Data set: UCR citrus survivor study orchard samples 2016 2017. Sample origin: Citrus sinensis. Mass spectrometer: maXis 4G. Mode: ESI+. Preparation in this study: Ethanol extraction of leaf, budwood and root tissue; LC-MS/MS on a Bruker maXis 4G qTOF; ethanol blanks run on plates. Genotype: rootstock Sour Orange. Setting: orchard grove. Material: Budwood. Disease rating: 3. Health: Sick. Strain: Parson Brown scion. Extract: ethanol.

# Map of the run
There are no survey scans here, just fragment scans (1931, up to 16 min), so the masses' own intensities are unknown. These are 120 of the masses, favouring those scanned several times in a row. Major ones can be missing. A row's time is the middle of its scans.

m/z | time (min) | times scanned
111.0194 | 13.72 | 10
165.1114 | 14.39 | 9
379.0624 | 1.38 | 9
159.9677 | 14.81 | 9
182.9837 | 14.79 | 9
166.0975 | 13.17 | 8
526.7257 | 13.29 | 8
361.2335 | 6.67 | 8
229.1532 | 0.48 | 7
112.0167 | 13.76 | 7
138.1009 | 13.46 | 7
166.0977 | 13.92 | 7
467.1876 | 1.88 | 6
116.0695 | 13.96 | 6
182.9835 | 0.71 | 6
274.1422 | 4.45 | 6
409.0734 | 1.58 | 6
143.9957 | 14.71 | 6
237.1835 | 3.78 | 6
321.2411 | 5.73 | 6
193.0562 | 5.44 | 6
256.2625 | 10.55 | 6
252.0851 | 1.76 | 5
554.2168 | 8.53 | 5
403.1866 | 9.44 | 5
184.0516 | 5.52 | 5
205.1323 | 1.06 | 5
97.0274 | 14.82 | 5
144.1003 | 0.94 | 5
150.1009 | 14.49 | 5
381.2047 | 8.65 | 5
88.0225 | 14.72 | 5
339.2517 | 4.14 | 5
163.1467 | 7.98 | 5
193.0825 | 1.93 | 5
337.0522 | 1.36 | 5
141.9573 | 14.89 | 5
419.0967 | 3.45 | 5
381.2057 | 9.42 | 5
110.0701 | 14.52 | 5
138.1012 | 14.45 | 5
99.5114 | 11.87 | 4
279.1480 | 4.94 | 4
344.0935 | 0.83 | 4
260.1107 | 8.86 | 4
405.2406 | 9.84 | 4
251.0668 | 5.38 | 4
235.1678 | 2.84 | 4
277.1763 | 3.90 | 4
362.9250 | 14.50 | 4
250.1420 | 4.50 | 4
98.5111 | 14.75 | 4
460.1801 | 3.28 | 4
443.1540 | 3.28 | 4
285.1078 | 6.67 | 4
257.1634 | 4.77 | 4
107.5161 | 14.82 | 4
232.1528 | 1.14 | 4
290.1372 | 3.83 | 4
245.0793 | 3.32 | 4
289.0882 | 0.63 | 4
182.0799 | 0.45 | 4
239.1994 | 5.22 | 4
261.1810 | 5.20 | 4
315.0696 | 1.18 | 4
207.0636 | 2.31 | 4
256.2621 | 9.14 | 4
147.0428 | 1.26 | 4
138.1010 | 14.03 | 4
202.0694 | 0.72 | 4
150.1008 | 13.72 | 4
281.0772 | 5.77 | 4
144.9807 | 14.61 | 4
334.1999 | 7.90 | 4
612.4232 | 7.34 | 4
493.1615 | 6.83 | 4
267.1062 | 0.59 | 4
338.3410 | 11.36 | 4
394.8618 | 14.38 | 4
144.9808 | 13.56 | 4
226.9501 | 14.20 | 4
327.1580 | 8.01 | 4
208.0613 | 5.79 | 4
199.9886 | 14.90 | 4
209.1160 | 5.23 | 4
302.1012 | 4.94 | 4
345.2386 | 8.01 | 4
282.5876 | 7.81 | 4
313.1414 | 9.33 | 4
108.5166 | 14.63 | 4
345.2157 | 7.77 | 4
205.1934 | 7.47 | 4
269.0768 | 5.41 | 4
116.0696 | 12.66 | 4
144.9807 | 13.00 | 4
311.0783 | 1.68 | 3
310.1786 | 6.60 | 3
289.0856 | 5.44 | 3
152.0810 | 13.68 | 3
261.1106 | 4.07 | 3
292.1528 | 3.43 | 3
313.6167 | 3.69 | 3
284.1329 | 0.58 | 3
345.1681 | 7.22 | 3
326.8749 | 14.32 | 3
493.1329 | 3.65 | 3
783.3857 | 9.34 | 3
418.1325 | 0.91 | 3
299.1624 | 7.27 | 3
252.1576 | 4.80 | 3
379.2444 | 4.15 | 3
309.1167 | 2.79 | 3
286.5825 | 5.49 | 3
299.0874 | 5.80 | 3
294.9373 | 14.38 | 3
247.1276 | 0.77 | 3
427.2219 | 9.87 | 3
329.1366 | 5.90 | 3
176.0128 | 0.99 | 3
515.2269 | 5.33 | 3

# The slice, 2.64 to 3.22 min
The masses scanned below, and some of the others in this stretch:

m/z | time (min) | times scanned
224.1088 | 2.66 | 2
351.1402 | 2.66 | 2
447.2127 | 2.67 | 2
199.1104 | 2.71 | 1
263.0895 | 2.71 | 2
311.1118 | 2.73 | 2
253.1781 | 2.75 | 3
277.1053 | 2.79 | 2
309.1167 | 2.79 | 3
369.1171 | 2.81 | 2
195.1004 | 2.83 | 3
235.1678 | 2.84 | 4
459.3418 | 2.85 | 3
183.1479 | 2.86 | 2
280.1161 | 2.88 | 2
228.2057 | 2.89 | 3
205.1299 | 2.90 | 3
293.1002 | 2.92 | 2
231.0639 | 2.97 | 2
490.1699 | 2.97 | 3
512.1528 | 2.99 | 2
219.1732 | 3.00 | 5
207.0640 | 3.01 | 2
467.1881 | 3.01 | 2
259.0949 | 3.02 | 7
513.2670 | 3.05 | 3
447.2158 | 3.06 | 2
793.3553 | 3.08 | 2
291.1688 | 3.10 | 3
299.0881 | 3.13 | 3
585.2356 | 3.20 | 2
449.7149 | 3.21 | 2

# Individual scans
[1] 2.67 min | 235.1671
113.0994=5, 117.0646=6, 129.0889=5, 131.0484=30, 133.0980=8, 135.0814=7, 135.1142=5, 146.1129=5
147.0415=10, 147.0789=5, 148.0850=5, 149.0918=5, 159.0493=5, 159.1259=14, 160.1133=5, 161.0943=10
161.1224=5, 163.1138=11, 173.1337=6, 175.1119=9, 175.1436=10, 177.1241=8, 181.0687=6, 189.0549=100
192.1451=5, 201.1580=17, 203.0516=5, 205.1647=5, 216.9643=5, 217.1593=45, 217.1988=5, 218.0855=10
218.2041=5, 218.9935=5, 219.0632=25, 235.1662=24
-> Best ion formula, uncertain: C15H23O2+. A better scan would help confirm this. Much of the strong signal is not assigned to this ion.

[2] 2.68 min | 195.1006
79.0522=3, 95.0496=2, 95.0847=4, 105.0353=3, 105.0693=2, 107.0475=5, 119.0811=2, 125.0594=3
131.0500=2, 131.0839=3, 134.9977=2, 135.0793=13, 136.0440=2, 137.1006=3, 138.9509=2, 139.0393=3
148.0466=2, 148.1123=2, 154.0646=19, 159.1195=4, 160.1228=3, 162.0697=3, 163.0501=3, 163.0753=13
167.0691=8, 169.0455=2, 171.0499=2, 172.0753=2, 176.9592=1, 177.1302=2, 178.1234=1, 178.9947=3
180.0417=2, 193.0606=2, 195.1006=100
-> The ion is C11H15O3+.

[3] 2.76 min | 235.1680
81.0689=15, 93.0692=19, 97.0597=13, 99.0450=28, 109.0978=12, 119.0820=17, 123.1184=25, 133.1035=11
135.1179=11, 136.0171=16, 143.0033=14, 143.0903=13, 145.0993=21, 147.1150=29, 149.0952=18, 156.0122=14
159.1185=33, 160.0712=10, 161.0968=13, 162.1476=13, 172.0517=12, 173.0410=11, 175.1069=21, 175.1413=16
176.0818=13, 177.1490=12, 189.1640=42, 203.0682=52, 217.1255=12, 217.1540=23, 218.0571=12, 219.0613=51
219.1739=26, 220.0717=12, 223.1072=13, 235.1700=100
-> Low-mass fragments fit 149.0952 C10H13O+, 147.1150 C11H15+, 145.0993 C11H13+, 93.0692 C7H9+, 81.0689 C6H9+.

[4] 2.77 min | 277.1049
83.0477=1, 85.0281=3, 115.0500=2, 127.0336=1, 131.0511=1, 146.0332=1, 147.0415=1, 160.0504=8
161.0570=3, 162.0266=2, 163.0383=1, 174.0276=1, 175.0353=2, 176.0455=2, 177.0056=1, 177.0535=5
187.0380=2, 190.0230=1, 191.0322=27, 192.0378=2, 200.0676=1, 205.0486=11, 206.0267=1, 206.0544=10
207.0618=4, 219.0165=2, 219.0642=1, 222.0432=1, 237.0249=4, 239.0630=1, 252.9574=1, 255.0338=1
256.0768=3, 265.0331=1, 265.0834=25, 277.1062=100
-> Best ion formula, uncertain: C15H17O5+. Another ion of the same compound would help confirm this. Estimated probability 0.83.
Annotated peaks: 277.1062 precursor | 219.0642 C12H11O4+ (C3H6O lost) | 205.0486 C11H9O4+ (C4H8O lost) | 191.0322 C10H7O4+ (C5H10O lost) | 187.0380 C11H7O3+ (C4H10O2 lost) | 177.0535 C10H9O3+ | 160.0504 C10H8O2+• | 85.0281 C4H5O2+

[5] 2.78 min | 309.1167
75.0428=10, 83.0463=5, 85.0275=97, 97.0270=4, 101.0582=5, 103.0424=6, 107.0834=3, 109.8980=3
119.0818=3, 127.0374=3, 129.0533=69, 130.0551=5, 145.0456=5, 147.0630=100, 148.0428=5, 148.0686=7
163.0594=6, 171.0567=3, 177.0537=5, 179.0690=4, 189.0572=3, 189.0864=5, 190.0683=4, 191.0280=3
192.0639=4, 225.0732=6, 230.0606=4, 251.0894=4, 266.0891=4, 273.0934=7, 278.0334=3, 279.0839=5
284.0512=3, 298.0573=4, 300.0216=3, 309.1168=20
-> Best ion formula, uncertain: C12H21O9+. Estimated probability 0.77.
Annotated peaks: 309.1168 precursor | 273.0934 C12H17O7+ (2 H2O lost) | 225.0732 C11H13O5+ | 179.0690 C10H11O3+ | 177.0537 C10H9O3+ | 163.0594 C6H11O5+ | 147.0630 C6H11O4+ | 129.0533 C6H9O3+ | 101.0582 C5H9O2+ | 85.0275 C4H5O2+ | 75.0428 C3H7O2+
Candidates for C12H22O10 [M+H-H2O]+, with the chance of each: Neohesperidose, CC1OC(OC2C(O)OC(CO)C(O)C2O)C(O)C(O)C1O (37%) | Robinose, CC1OC(OCC2OC(O)C(O)C(O)C2O)C(O)C(O)C1O (13%) | beta-Fucp-(1->3)-Glcp, CC1OC(OC2C(O)C(O)OC(CO)C2O)C(O)C(O)C1O (7%) | something else (43%)

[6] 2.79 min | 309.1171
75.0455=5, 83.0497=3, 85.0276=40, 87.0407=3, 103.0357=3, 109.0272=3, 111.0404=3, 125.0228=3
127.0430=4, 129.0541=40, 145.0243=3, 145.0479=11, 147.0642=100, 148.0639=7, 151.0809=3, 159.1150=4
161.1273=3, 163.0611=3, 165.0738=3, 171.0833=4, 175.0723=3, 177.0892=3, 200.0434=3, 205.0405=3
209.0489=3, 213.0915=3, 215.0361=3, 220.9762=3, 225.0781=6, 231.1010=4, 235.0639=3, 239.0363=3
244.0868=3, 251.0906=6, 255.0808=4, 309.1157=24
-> Likely formula C12H20O9 ([M+H]+, ion C12H21O9+). Estimated probability 0.72.
Annotated peaks: 309.1157 precursor | 147.0642 C6H11O4+ | 145.0479 C6H9O4+ | 129.0541 C6H9O3+ | 85.0276 C4H5O2+
Candidates, with the chance of each: OCC1OC(OC2C3COC2C(O)CO3)C(O)C(O)C1O as [M+H]+ (11%) | Robinose, CC1OC(OCC2OC(O)C(O)C(O)C2O)C(O)C(O)C1O as [M+H-H2O]+ (8%) | OCC1CC(O)C(O)C(OC2C3COC2C(O)C(O)O3)O1 as [M+H]+ (6%) | something else (75%)

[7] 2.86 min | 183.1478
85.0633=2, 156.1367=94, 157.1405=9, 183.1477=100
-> Likely formula C10H18N2O ([M+H]+, ion C10H19N2O+). Estimated probability 0.96.
Annotated peaks: 183.1477 precursor | 156.1367 C9H18NO+ (HCN lost)

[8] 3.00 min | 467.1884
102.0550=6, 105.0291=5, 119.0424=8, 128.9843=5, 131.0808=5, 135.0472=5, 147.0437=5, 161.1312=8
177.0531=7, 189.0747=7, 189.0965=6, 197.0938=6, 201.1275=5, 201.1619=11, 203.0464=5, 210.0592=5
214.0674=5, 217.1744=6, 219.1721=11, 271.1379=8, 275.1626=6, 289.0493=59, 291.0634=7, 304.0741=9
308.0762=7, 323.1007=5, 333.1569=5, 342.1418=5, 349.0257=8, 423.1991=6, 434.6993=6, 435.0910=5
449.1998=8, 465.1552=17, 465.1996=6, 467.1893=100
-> Precursor loses CO2 to 423.1991. Low-mass fragments fit 161.1312 C12H17+, 131.0808 C5H11N2O2+.

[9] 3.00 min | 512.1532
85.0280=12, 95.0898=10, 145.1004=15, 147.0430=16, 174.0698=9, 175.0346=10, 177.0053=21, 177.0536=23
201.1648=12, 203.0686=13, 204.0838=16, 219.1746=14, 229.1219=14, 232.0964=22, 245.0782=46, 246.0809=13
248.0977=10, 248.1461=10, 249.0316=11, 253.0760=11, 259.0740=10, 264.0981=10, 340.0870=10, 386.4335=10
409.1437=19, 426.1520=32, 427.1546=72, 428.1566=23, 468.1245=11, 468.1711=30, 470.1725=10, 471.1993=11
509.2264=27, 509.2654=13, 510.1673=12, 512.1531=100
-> Precursor loses C3H2O3 to 426.1520. Low-mass fragments fit 145.1004 C11H13+, 85.0280 C4H5O2+.

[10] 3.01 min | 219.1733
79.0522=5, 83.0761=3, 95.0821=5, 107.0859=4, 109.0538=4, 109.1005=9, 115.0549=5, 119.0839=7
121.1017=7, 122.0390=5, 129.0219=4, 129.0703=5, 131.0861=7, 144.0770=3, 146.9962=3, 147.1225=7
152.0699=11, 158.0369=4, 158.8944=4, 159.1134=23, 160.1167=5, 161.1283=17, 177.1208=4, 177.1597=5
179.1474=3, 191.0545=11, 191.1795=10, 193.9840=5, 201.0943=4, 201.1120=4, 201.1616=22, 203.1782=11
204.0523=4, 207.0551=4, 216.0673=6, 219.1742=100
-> Precursor loses H2O to 201.1616. Low-mass fragments fit 119.0839 C9H11+, 109.1005 C8H13+.

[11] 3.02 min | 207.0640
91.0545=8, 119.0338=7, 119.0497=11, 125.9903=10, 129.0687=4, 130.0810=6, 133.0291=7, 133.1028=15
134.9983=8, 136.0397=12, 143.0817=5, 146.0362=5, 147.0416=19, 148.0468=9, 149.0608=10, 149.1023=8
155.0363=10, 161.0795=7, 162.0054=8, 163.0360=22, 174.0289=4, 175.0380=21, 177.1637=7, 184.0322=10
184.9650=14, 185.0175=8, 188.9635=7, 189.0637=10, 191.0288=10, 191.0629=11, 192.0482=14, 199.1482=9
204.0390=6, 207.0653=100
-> Precursor loses CH4O to 175.0380, C2H7N to 162.0054. Low-mass fragments fit 129.0687 C10H9+, 119.0338 C5H3N4+.

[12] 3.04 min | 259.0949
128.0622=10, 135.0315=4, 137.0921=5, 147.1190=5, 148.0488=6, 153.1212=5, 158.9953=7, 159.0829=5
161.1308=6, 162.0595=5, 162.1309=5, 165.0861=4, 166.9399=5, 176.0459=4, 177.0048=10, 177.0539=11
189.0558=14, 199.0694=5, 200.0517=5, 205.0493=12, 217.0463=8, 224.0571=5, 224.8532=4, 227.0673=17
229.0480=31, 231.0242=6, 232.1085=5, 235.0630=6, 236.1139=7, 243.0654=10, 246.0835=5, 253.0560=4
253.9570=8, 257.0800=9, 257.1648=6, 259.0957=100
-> The ion is C15H15O4+.

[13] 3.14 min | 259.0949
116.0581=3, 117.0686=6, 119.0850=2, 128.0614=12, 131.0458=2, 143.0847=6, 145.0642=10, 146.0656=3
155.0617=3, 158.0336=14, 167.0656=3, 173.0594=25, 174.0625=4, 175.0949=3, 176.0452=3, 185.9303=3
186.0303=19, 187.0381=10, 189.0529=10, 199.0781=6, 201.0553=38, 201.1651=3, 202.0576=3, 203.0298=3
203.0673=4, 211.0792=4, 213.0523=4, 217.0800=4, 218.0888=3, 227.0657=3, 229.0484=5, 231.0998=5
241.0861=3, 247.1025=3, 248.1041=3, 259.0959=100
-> Precursor loses CO to 231.0998. Low-mass fragments fit 143.0847 C11H11+, 119.0850 C9H11+, 117.0686 C9H9+.

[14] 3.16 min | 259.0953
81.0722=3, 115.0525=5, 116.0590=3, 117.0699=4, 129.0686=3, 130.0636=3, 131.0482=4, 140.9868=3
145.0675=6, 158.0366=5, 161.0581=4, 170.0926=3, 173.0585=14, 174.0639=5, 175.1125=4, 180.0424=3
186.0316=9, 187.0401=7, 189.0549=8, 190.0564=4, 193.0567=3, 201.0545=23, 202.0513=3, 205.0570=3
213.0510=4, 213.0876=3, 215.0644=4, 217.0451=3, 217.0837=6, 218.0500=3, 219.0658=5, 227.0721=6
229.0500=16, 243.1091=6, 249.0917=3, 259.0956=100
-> The ion is C15H15O4+.

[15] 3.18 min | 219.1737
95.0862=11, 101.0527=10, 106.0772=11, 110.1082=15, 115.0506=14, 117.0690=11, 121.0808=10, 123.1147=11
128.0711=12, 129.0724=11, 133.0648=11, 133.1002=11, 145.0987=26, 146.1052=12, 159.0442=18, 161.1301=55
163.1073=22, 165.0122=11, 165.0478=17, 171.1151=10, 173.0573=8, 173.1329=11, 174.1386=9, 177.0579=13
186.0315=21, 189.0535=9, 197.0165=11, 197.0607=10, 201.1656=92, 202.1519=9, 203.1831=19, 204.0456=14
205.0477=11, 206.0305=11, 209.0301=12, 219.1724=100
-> Best ion formula, uncertain: C15H23O+. A better scan would help confirm this.

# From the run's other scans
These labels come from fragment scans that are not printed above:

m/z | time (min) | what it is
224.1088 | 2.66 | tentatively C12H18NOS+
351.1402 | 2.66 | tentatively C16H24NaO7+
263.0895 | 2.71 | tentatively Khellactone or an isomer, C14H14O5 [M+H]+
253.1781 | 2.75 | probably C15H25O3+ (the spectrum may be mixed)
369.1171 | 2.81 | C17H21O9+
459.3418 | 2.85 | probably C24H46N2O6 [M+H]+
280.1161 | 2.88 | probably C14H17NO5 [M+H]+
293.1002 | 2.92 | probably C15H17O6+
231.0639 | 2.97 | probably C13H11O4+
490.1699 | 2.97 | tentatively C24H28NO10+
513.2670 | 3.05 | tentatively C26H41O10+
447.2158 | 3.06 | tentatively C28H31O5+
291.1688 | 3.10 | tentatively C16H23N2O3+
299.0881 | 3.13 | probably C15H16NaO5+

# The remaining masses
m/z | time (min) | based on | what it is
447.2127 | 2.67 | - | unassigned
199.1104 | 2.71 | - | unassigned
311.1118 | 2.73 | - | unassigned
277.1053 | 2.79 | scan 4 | tentatively C15H17O5+
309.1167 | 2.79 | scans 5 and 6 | probably C12H20O9 [M+H]+
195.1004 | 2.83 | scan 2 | probably C11H15O3+
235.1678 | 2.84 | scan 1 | tentatively C15H23O2+ (the spectrum may be mixed)
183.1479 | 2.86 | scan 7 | probably C10H18N2O [M+H]+
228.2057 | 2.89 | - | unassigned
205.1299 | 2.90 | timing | probably [M+Na]+ of the molecule that gives 183.1479 (C10H18N2O)
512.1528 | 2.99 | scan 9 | unassigned
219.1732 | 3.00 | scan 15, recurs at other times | tentatively C15H23O+ (perhaps background, or a peak's tail)
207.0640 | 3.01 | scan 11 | unassigned
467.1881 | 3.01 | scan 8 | unassigned
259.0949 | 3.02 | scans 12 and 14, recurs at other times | probably C15H15O4+ (perhaps background, or a peak's tail)
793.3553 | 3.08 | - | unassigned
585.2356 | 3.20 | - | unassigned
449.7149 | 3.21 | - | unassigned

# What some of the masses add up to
- At 2.86 min, 2 masses probably come from one molecule, C10H18N2O: 183.1479 [M+H]+ and 205.1299 [M+Na]+.